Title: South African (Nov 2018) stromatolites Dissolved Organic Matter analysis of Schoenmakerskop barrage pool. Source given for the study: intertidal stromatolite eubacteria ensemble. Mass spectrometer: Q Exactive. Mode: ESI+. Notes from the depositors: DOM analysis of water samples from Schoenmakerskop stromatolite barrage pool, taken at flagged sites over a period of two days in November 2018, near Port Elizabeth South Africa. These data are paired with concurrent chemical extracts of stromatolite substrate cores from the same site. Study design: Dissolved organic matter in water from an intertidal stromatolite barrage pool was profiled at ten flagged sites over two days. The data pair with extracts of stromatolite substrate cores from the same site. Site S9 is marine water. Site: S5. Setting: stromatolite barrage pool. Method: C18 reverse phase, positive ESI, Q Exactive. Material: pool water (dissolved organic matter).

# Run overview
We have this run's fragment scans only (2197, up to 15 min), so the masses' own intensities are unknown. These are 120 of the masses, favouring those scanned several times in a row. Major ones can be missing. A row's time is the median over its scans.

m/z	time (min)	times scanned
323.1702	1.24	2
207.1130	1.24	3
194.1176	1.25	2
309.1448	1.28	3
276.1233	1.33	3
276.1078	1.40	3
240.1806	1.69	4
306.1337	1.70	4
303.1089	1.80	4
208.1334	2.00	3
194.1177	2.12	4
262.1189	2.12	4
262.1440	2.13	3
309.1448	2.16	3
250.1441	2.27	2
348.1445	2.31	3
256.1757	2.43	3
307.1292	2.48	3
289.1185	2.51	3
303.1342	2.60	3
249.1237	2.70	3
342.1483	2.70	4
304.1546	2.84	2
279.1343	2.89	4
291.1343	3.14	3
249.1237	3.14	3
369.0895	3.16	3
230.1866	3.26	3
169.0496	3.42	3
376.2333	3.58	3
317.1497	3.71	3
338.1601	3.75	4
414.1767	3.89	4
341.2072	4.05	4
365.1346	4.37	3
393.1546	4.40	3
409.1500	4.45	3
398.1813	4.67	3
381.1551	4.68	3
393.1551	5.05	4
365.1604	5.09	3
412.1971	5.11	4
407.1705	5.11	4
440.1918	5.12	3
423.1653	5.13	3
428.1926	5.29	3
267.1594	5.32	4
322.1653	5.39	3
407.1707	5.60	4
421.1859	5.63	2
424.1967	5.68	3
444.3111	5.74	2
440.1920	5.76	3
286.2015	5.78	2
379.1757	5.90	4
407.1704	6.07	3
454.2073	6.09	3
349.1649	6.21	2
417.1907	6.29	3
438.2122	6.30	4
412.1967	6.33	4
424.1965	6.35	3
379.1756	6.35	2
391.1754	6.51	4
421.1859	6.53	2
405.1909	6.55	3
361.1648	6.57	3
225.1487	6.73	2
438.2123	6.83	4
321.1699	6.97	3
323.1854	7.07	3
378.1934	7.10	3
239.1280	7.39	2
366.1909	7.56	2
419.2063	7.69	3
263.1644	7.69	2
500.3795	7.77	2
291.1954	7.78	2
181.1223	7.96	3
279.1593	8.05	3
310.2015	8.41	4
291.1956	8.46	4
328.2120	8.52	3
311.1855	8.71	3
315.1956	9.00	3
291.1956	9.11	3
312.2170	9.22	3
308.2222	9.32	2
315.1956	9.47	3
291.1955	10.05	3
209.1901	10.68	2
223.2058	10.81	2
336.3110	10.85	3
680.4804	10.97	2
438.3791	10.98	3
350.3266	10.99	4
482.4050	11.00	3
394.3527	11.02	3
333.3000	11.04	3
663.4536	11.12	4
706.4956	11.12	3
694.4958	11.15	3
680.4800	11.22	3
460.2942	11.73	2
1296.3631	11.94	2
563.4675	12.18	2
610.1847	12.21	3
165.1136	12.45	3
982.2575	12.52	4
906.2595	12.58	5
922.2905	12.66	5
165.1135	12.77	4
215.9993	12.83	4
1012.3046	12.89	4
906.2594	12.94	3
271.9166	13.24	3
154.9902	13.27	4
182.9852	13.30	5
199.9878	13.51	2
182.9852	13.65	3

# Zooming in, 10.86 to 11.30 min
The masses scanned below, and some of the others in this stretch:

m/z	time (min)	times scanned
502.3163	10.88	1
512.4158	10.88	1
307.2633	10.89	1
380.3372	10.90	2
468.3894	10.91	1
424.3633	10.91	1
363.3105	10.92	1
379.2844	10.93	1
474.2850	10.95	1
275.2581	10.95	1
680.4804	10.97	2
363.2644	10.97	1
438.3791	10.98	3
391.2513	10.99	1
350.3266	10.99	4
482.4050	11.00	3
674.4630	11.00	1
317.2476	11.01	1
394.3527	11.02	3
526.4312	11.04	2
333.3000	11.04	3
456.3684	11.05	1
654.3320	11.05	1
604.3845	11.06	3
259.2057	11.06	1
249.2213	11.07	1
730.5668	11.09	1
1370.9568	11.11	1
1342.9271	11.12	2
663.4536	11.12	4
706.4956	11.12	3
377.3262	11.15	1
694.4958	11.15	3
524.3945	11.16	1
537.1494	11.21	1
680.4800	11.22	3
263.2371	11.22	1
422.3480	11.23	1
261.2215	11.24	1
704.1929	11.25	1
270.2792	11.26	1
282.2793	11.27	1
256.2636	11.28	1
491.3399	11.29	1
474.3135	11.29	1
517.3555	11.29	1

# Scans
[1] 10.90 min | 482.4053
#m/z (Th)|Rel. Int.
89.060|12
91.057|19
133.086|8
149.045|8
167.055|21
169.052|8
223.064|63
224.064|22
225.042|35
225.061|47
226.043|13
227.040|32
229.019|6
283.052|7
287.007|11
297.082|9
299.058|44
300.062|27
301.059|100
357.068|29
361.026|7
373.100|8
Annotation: Likely formula C25H52O7 ([M+NH4]+, ion C25H56NO7+). Some main peaks are unassigned, so the spectrum may be mixed.

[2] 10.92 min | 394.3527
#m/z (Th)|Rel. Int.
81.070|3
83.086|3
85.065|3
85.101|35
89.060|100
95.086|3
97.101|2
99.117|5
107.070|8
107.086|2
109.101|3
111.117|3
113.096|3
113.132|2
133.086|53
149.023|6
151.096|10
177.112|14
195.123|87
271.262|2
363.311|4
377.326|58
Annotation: Likely formula C21H44O5 ([M+NH4]+, ion C21H48NO5+). Confidence 0.93.
Possible structures for C21H44O5 [M+NH4]+ (probability):
  2-[2-[2-(2-tridecoxyethoxy)ethoxy]ethoxy]ethanol, CCCCCCCCCCCCCOCCOCCOCCOCCO, p=13%
  2-[2-[2-(2-tridecan-7-yloxyethoxy)ethoxy]ethoxy]ethanol, CCCCCCC(CCCCCC)OCCOCCOCCOCCO, p=6%
  CCCCCCCCCCCC(C)OCCOCCOCCOCCO (in silico), p=4%
  not listed, p=77%
Annotated peaks:
  85.101 C6H13+
  99.117 C7H15+
  107.070 C4H11O3+
  151.096 C6H15O4+
  195.123 C8H19O5+
  377.326 C21H45O5+

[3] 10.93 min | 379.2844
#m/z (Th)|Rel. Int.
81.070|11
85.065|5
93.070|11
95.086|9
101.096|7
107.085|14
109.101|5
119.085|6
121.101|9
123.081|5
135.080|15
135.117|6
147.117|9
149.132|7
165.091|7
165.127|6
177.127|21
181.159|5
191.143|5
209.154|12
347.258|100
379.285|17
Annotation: Composition C23H39O4+; not identified further. Confidence 0.99.
Annotated peaks:
  81.070 C6H9+
  85.065 C5H9O+
  93.070 C7H9+
  95.086 C7H11+
  101.096 C6H13O+
  107.085 C8H11+
  109.101 C8H13+
  119.085 C9H11+
  135.080 C9H11O+
  135.117 C10H15+
  147.117 C11H15+
  149.132 C11H17+
  165.091 C10H13O2+
  165.127 C11H17O+
  177.127 C12H17O+
  181.159 C12H21O+
  191.143 C13H19O+
  209.154 C13H21O2+
  347.258 C22H35O3+
  379.285 C23H39O4+ (precursor)

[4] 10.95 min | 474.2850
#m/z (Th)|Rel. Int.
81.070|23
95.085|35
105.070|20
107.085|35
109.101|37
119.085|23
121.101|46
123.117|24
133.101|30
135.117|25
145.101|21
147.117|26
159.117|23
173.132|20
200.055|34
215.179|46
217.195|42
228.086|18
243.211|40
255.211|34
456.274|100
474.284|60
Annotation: Composition C27H40NO6+; not identified further. Confidence 0.99.
Annotated peaks:
  81.070 C6H9+
  95.085 C7H11+
  105.070 C8H9+
  107.085 C8H11+
  109.101 C8H13+
  119.085 C9H11+
  123.117 C9H15+
  135.117 C10H15+
  145.101 C11H13+
  147.117 C11H15+
  159.117 C12H15+
  173.132 C13H17+
  200.055 C8H10NO5+
  215.179 C16H23+
  217.195 C16H25+
  228.086 C10H14NO5+
  243.211 C18H27+
  255.211 C19H27+
  456.274 C27H38NO5+
  474.284 C27H40NO6+ (precursor)

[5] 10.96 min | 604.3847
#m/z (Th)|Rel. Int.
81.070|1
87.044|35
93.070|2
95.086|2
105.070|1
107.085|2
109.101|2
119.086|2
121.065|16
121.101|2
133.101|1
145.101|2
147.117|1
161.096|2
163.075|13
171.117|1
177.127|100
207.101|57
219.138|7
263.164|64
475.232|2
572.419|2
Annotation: Likely Cc1cc(CCC(=O)OCCOCCOCCOC(=O)CCc2cc(C)c(O)c(C(C)(C)C)c2)cc(C(C)(C)C)c1O (C34H50O8, [M+NH4]+). Confidence 0.84. Likely class: Benzene and substituted derivatives.
Possible structures for C34H50O8 [M+NH4]+ (probability):
  Cc1cc(CCC(=O)OCCOCCOCCOC(=O)CCc2cc(C)c(O)c(C(C)(C)C)c2)cc(C(C)(C)C)c1O, p=84%
  not listed, p=16%
Annotated peaks:
  87.044 C4H7O2+
  121.065 C8H9O+
  163.075 C10H11O2+
  177.127 C12H17O+ (*Cc1cc(C)c(O)c(C(C)(C)C)c1)
  207.101 C12H15O3+
  219.138 C14H19O2+ (*C(=O)CCc1cc(C)c(O)c(C(C)(C)C)c1)
  263.164 C16H23O3+ (*CCOC(=O)CCc1cc(C)c(O)c(C(C)(C)C)c1)

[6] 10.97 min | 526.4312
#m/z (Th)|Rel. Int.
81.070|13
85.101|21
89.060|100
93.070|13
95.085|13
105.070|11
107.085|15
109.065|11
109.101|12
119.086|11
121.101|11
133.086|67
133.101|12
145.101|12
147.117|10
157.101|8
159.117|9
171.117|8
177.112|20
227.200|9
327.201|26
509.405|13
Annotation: Ion formula probably C27H60NO8+. Confidence 0.59.
Annotated peaks:
  81.070 C6H9+
  85.101 C6H13+
  93.070 C7H9+
  95.085 C7H11+
  105.070 C8H9+
  107.085 C8H11+
  109.065 C7H9O+
  109.101 C8H13+
  119.086 C9H11+
  145.101 C11H13+
  147.117 C11H15+
  157.101 C12H13+
  159.117 C12H15+
  171.117 C13H15+
  227.200 C14H27O2+
  327.201 C14H31O8+
  509.405 C27H57O8+

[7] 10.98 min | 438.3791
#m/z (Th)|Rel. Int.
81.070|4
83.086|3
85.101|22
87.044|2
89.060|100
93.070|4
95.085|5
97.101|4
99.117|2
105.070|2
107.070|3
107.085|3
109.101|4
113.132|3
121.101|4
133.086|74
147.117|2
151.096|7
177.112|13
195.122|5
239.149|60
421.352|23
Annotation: Likely formula C23H48O6 ([M+NH4]+, ion C23H52NO6+). Confidence 0.97.
Annotated peaks:
  81.070 C6H9+
  85.101 C6H13+
  95.085 C7H11+
  97.101 C7H13+
  109.101 C8H13+
  151.096 C6H15O4+
  195.122 C8H19O5+
  239.149 C10H23O6+
  421.352 C23H49O6+

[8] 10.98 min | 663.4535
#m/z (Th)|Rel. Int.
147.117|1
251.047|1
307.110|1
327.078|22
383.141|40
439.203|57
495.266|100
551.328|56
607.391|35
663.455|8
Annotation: Level 2: Tris(2,4-di-tert-butylphenyl)phosphate | C42H63O4P | [M+H]+ | CC(C)(C)c1ccc(OP(=O)(Oc2ccc(C(C)(C)C)cc2C(C)(C)C)Oc2ccc(C(C)(C)C)cc2C(C)(C)C)c(C(C)(C)C)c1 A positional isomer or stereoisomer could give the same spectrum.
Annotated peaks:
  383.141 C22H24O4P+
  439.203 C26H32O4P+
  495.266 C30H40O4P+
  551.328 C34H48O4P+
  607.391 C38H56O4P+
  663.455 C42H64O4P+ (precursor)

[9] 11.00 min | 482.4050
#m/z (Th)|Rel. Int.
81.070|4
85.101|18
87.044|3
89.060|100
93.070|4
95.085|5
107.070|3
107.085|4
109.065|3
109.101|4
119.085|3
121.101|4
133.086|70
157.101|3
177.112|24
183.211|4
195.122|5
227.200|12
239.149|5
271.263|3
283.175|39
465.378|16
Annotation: Likely formula C25H52O7 ([M+NH4]+, ion C25H56NO7+). Confidence 0.97. Likely class: Organooxygen compounds.
Annotated peaks:
  85.101 C6H13+
  95.085 C7H11+
  109.101 C8H13+
  195.122 C8H19O5+
  227.200 C14H27O2+
  239.149 C10H23O6+
  283.175 C12H27O7+
  465.378 C25H53O7+

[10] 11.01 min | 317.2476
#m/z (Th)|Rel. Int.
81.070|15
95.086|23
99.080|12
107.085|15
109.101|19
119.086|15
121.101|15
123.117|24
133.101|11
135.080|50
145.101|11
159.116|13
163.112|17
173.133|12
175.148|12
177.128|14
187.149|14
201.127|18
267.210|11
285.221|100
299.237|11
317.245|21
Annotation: Likely formula C21H32O2 ([M+H]+, ion C21H33O2+). Confidence 0.78.
Possible structures for C21H32O2 [M+H]+ (probability):
  COCC1=C2CC3(C)CCC(C(C)C)=C3CC(=O)C(C)C2CC1, p=10%
  not listed, p=90%
Annotated peaks:
  81.070 C6H9+
  95.086 C7H11+
  99.080 C6H11O+
  107.085 C8H11+
  109.101 C8H13+
  119.086 C9H11+
  123.117 C9H15+
  135.080 C9H11O+
  145.101 C11H13+
  159.116 C12H15+
  163.112 C11H15O+
  173.133 C13H17+
  175.148 C13H19+
  177.128 C12H17O+
  187.149 C14H19+
  201.127 C14H17O+
  267.210 C20H27+
  285.221 C20H29O+
  299.237 C21H31O+
  317.245 C21H33O2+ (precursor)

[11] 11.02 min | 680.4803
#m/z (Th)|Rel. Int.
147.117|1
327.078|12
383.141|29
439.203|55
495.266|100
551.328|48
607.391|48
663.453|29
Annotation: Likely Tris(2,4-di-tert-butylphenyl)phosphate, CC(C)(C)c1ccc(OP(=O)(Oc2ccc(C(C)(C)C)cc2C(C)(C)C)Oc2ccc(C(C)(C)C)cc2C(C)(C)C)c(C(C)(C)C)c1 (C42H63O4P, [M+NH4]+). Confidence 0.84. Likely class: Organic phosphoric acids and derivatives.
Possible structures for C42H63O4P [M+NH4]+ (probability):
  Tris(2,4-di-tert-butylphenyl)phosphate, CC(C)(C)c1ccc(OP(=O)(Oc2ccc(C(C)(C)C)cc2C(C)(C)C)Oc2ccc(C(C)(C)C)cc2C(C)(C)C)c(C(C)(C)C)c1, p=84%
  not listed, p=16%
Annotated peaks:
  327.078 C18H16O4P+
  383.141 C22H24O4P+
  439.203 C26H32O4P+
  495.266 C30H40O4P+
  551.328 C34H48O4P+
  607.391 C38H56O4P+
  663.453 C42H64O4P+

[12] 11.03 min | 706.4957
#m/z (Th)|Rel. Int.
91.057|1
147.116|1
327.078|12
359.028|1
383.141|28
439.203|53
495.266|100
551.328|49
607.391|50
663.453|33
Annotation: Candidate ion formulas, none certain: C44H69NO4P+ 0.13. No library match.

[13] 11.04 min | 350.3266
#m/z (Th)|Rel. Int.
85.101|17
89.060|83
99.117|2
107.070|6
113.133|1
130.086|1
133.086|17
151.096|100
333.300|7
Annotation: Tentatively 2-[2-(2-tridecoxyethoxy)ethoxy]ethanol, CCCCCCCCCCCCCOCCOCCOCCO or a related isomer (C19H40O4, [M+NH4]+). Confidence 0.57. Likely class: Organooxygen compounds.
Annotated peaks:
  85.101 C6H13+
  107.070 C4H11O3+
  151.096 C6H15O4+
  333.300 C19H41O4+

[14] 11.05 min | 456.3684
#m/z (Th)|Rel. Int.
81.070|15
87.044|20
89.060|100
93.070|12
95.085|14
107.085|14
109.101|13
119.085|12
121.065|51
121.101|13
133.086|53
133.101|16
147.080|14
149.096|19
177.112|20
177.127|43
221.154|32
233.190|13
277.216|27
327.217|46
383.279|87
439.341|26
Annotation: Likely formula C26H46O5 ([M+NH4]+, ion C26H50NO5+). Confidence 0.93.
Annotated peaks:
  81.070 C6H9+
  87.044 C4H7O2+
  93.070 C7H9+
  95.085 C7H11+
  107.085 C8H11+
  109.101 C8H13+
  119.085 C9H11+
  121.065 C8H9O+
  147.080 C10H11O+
  149.096 C10H13O+
  177.127 C12H17O+
  221.154 C14H21O2+
  233.190 C16H25O+
  327.217 C18H31O5+
  383.279 C22H39O5+
  439.341 C26H47O5+

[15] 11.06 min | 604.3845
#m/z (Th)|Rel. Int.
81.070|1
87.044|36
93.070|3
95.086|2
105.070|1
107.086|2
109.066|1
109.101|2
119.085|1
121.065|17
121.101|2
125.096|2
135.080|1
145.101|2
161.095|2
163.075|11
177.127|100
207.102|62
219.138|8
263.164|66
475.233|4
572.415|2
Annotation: Likely Cc1cc(CCC(=O)OCCOCCOCCOC(=O)CCc2cc(C)c(O)c(C(C)(C)C)c2)cc(C(C)(C)C)c1O (C34H50O8, [M+NH4]+). Confidence 0.84.
Possible structures for C34H50O8 [M+NH4]+ (probability):
  Cc1cc(CCC(=O)OCCOCCOCCOC(=O)CCc2cc(C)c(O)c(C(C)(C)C)c2)cc(C(C)(C)C)c1O, p=84%
  not listed, p=16%
Annotated peaks:
  87.044 C4H7O2+
  121.065 C8H9O+
  163.075 C10H11O2+
  177.127 C12H17O+ (*Cc1cc(C)c(O)c(C(C)(C)C)c1)
  207.102 C12H15O3+
  219.138 C14H19O2+ (*C(=O)CCc1cc(C)c(O)c(C(C)(C)C)c1)
  263.164 C16H23O3+ (*CCOC(=O)CCc1cc(C)c(O)c(C(C)(C)C)c1)

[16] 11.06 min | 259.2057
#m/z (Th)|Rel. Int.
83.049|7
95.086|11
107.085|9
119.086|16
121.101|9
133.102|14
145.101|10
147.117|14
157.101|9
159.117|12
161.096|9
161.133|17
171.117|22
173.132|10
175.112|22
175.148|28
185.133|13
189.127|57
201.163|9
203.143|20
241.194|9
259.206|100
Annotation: Composition C18H27O+; not identified further. Confidence 1.00.
Annotated peaks:
  83.049 C5H7O+
  95.086 C7H11+
  107.085 C8H11+
  119.086 C9H11+
  145.101 C11H13+
  147.117 C11H15+
  157.101 C12H13+
  159.117 C12H15+
  161.096 C11H13O+
  161.133 C12H17+
  171.117 C13H15+
  173.132 C13H17+
  175.112 C12H15O+
  175.148 C13H19+
  185.133 C14H17+
  189.127 C13H17O+
  201.163 C15H21+
  203.143 C14H19O+
  241.194 C18H25+
  259.206 C18H27O+ (precursor)

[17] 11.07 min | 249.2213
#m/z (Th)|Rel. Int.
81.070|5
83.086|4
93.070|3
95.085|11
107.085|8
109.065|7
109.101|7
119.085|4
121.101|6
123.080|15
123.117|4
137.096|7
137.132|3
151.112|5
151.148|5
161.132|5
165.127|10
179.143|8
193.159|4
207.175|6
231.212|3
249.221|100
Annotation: Likely formula C17H28O ([M+H]+, ion C17H29O+). Confidence 0.80.
Annotated peaks:
  81.070 C6H9+
  83.086 C6H11+
  93.070 C7H9+
  95.085 C7H11+
  107.085 C8H11+
  109.065 C7H9O+
  109.101 C8H13+
  119.085 C9H11+
  123.117 C9H15+
  137.096 C9H13O+
  137.132 C10H17+
  151.112 C10H15O+
  151.148 C11H19+
  161.132 C12H17+
  165.127 C11H17O+
  179.143 C12H19O+
  193.159 C13H21O+
  207.175 C14H23O+
  249.221 C17H29O+ (precursor)

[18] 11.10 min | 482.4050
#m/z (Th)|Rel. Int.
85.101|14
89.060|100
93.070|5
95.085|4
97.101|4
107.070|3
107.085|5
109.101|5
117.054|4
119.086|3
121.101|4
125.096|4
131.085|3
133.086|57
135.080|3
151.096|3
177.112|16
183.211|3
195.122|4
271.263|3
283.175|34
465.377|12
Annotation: Likely formula C25H52O7 ([M+NH4]+, ion C25H56NO7+). Confidence 0.81.
Possible structures for C25H52O7 [M+NH4]+ (probability):
  CCCCCCCCCCCCCOCCOCCOCCOCCOCCOCCO, p=13%
  CCCCCCCCCCCC(C)OCCOCCOCCOCCOCCOCCO (in silico), p=7%
  not listed, p=80%
Annotated peaks:
  85.101 C6H13+
  93.070 C7H9+
  95.085 C7H11+
  97.101 C7H13+
  107.085 C8H11+
  109.101 C8H13+
  283.175 C12H27O7+
  465.377 C25H53O7+

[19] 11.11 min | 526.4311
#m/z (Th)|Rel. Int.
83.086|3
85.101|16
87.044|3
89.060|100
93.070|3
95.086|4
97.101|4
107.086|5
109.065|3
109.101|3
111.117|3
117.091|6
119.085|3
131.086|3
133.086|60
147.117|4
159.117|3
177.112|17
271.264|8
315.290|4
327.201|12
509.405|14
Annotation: Likely formula C27H56O8 ([M+NH4]+, ion C27H60NO8+). Confidence 0.94.
Possible structures for C27H56O8 [M+NH4]+ (probability):
  CCCCCCCCCCCCCOCCOCCOCCOCCOCCOCCOCCO, p=19%
  CCCCCCCCCCCC(C)OCCOCCOCCOCCOCCOCCOCCO (in silico), p=10%
  not listed, p=71%
Annotated peaks:
  85.101 C6H13+
  95.086 C7H11+
  97.101 C7H13+
  107.086 C8H11+
  117.091 C6H13O2+
  271.264 C17H35O2+
  327.201 C14H31O8+
  509.405 C27H57O8+

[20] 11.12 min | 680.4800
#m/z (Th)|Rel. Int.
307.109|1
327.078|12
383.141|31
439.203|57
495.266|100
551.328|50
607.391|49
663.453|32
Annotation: Likely Tris(2,4-di-tert-butylphenyl)phosphate, CC(C)(C)c1ccc(OP(=O)(Oc2ccc(C(C)(C)C)cc2C(C)(C)C)Oc2ccc(C(C)(C)C)cc2C(C)(C)C)c(C(C)(C)C)c1 (C42H63O4P, [M+NH4]+). Confidence 0.84.
Possible structures for C42H63O4P [M+NH4]+ (probability):
  Tris(2,4-di-tert-butylphenyl)phosphate, CC(C)(C)c1ccc(OP(=O)(Oc2ccc(C(C)(C)C)cc2C(C)(C)C)Oc2ccc(C(C)(C)C)cc2C(C)(C)C)c(C(C)(C)C)c1, p=84%
  not listed, p=16%
Annotated peaks:
  327.078 C18H16O4P+
  383.141 C22H24O4P+
  439.203 C26H32O4P+
  495.266 C30H40O4P+
  551.328 C34H48O4P+
  607.391 C38H56O4P+
  663.453 C42H64O4P+

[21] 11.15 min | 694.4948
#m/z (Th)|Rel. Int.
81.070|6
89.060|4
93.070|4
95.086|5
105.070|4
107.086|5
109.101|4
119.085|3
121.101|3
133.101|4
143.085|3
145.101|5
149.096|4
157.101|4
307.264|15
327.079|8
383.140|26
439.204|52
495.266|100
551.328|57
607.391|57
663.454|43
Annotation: Small ions: 145.101 C11H13+, 95.086 C7H11+, 81.070 C6H9+. No confident formula. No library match.

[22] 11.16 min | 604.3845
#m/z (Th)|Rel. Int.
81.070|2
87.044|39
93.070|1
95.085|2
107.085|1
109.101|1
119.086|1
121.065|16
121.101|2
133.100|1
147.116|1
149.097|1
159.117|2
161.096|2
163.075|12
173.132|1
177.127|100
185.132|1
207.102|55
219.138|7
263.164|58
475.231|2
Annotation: Likely Cc1cc(CCC(=O)OCCOCCOCCOC(=O)CCc2cc(C)c(O)c(C(C)(C)C)c2)cc(C(C)(C)C)c1O (C34H50O8, [M+NH4]+). Confidence 0.84. Likely class: Benzene and substituted derivatives.
Possible structures for C34H50O8 [M+NH4]+ (probability):
  Cc1cc(CCC(=O)OCCOCCOCCOC(=O)CCc2cc(C)c(O)c(C(C)(C)C)c2)cc(C(C)(C)C)c1O, p=84%
  not listed, p=16%
Annotated peaks:
  87.044 C4H7O2+
  121.065 C8H9O+
  163.075 C10H11O2+
  177.127 C12H17O+ (*Cc1cc(C)c(O)c(C(C)(C)C)c1)
  207.102 C12H15O3+
  219.138 C14H19O2+ (*C(=O)CCc1cc(C)c(O)c(C(C)(C)C)c1)
  263.164 C16H23O3+ (*CCOC(=O)CCc1cc(C)c(O)c(C(C)(C)C)c1)

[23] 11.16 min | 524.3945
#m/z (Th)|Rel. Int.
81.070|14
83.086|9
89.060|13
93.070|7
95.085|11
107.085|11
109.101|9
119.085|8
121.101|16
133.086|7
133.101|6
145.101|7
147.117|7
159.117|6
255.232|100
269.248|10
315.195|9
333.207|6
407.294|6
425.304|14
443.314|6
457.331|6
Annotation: Composition C30H54NO6+; not identified further. Confidence 1.00.
Annotated peaks:
  81.070 C6H9+
  83.086 C6H11+
  93.070 C7H9+
  95.085 C7H11+
  107.085 C8H11+
  109.101 C8H13+
  119.085 C9H11+
  145.101 C11H13+
  147.117 C11H15+
  159.117 C12H15+
  255.232 C16H31O2+
  269.248 C17H33O2+
  407.294 C28H39O2+
  425.304 C28H41O3+
  443.314 C28H43O4+
  457.331 C29H45O4+

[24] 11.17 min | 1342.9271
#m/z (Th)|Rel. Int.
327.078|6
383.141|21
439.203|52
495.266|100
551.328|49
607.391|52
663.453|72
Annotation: Elutes with scan 8, and the two masses fit one molecule, C42H63O4P, as [M+H]+ there and [2M+NH4]+ here. The ion is then C84H130NO8P2+.

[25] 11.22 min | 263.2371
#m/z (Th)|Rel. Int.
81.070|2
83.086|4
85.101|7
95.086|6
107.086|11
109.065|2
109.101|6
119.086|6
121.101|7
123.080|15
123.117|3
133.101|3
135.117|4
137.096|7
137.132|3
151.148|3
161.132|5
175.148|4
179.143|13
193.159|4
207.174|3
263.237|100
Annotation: Composition C18H31O+; not identified further. Confidence 1.00.
Annotated peaks:
  81.070 C6H9+
  83.086 C6H11+
  85.101 C6H13+
  95.086 C7H11+
  107.086 C8H11+
  109.065 C7H9O+
  109.101 C8H13+
  119.086 C9H11+
  123.117 C9H15+
  135.117 C10H15+
  137.096 C9H13O+
  137.132 C10H17+
  151.148 C11H19+
  161.132 C12H17+
  175.148 C13H19+
  179.143 C12H19O+
  193.159 C13H21O+
  207.174 C14H23O+
  263.237 C18H31O+ (precursor)

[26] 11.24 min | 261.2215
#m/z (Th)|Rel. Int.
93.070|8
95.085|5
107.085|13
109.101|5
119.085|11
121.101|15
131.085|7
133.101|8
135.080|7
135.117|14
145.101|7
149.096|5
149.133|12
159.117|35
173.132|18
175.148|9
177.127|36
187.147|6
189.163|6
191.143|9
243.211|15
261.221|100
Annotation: Composition C18H29O+; not identified further. Possibly formed in the source. Confidence 1.00.
Annotated peaks:
  93.070 C7H9+
  95.085 C7H11+
  107.085 C8H11+
  109.101 C8H13+
  119.085 C9H11+
  131.085 C10H11+
  135.080 C9H11O+
  135.117 C10H15+
  145.101 C11H13+
  149.096 C10H13O+
  149.133 C11H17+
  159.117 C12H15+
  173.132 C13H17+
  175.148 C13H19+
  177.127 C12H17O+
  187.147 C14H19+
  189.163 C14H21+
  191.143 C13H19O+
  243.211 C18H27+
  261.221 C18H29O+ (precursor)

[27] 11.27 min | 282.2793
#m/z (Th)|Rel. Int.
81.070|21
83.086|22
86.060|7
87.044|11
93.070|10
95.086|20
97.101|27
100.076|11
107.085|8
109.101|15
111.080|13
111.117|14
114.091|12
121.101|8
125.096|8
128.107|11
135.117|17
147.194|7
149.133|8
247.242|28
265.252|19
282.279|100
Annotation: Composition C18H36NO+; not identified further. Possibly formed in the source. Confidence 1.00.
Annotated peaks:
  81.070 C6H9+
  83.086 C6H11+
  86.060 C4H8NO+
  93.070 C7H9+
  95.086 C7H11+
  97.101 C7H13+
  100.076 C5H10NO+
  107.085 C8H11+
  109.101 C8H13+
  111.080 C7H11O+
  111.117 C8H15+
  114.091 C6H12NO+
  125.096 C8H13O+
  128.107 C7H14NO+
  135.117 C10H15+
  149.133 C11H17+
  247.242 C18H31+
  265.252 C18H33O+
  282.279 C18H36NO+ (precursor)

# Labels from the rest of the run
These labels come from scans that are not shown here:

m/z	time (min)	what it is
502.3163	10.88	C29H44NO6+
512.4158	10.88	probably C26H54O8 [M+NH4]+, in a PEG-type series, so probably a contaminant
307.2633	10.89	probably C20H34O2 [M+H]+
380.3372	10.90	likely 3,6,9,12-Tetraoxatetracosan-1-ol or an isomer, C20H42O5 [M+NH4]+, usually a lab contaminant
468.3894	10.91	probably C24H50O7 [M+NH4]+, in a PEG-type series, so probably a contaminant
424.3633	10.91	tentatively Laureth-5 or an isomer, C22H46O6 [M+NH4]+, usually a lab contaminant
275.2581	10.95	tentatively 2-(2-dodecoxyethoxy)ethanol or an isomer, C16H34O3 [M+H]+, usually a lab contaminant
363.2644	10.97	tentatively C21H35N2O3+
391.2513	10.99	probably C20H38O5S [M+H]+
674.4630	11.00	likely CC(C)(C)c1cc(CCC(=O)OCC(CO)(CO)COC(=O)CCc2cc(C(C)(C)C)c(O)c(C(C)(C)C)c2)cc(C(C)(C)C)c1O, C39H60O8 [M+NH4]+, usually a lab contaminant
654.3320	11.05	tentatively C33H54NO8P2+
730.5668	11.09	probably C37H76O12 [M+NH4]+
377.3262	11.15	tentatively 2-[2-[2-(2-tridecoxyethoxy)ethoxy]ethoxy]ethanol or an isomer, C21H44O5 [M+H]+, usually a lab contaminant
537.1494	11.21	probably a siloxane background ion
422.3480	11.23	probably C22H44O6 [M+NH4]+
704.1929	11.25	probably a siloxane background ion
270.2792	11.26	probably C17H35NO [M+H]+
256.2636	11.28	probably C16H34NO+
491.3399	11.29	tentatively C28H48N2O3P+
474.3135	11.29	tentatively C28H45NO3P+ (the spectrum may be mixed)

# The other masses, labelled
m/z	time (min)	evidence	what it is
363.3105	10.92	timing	probably [M+H]+ of the molecule that gives 380.3372 (likely 3,6,9,12-Tetraoxatetracosan-1-ol or an isomer), usually a lab contaminant
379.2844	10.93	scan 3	C23H39O4+
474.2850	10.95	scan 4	C27H40NO6+
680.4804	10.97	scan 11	likely Tris(2,4-di-tert-butylphenyl)phosphate, C42H63O4P [M+NH4]+, usually a lab contaminant
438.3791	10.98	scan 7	probably C23H48O6 [M+NH4]+, in a PEG-type series, so probably a contaminant
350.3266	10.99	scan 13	tentatively 2-[2-(2-tridecoxyethoxy)ethoxy]ethanol or an isomer, C19H40O4 [M+NH4]+, usually a lab contaminant
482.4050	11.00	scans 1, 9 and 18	probably C25H52O7 [M+NH4]+ (the spectrum may be mixed), in a PEG-type series, so probably a contaminant
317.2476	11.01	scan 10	probably C21H32O2 [M+H]+
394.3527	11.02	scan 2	probably C21H44O5 [M+NH4]+, in a PEG-type series, so probably a contaminant
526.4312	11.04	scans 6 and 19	probably C27H56O8 [M+NH4]+, in a PEG-type series, so probably a contaminant
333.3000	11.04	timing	probably [M+H]+ of the molecule that gives 350.3266 (tentatively 2-[2-(2-tridecoxyethoxy)ethoxy]ethanol or an isomer), usually a lab contaminant
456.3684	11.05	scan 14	probably C26H46O5 [M+NH4]+
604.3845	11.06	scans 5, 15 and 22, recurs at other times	likely Cc1cc(CCC(=O)OCCOCCOCCOC(=O)CCc2cc(C)c(O)c(C(C)(C)C)c2)cc(C(C)(C)C)c1O, C34H50O8 [M+NH4]+, usually a lab contaminant (perhaps background, or a peak's tail)
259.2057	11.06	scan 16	C18H27O+
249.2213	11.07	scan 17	probably C17H28O [M+H]+
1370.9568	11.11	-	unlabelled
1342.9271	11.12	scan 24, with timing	probably [2M+NH4]+ of the molecule that gives 663.4536 (putatively Tris(2,4-di-tert-butylphenyl)phosphate), usually a lab contaminant
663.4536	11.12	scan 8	putatively Tris(2,4-di-tert-butylphenyl)phosphate, C42H63O4P [M+H]+, usually a lab contaminant
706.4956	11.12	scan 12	unlabelled
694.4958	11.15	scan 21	unlabelled
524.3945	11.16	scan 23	C30H54NO6+
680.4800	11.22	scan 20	likely Tris(2,4-di-tert-butylphenyl)phosphate, C42H63O4P [M+NH4]+, usually a lab contaminant
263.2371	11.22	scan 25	C18H31O+
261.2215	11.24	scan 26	C18H29O+
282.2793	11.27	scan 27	C18H36NO+
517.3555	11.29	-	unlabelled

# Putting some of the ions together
- At 10.90 min, 2 masses probably come from one molecule, likely 3,6,9,12-Tetraoxatetracosan-1-ol or an isomer (C20H42O5), usually a lab contaminant: 380.3372 [M+NH4]+ and 363.3105 [M+H]+.
- At 10.99 min, 2 masses probably come from one molecule, tentatively 2-[2-(2-tridecoxyethoxy)ethoxy]ethanol or an isomer (C19H40O4), usually a lab contaminant: 350.3266 [M+NH4]+ and 333.3000 [M+H]+.
- At 11.12 min, 2 masses probably come from one molecule, putatively Tris(2,4-di-tert-butylphenyl)phosphate (C42H63O4P), usually a lab contaminant: 663.4536 [M+H]+ and 1342.9271 [2M+NH4]+.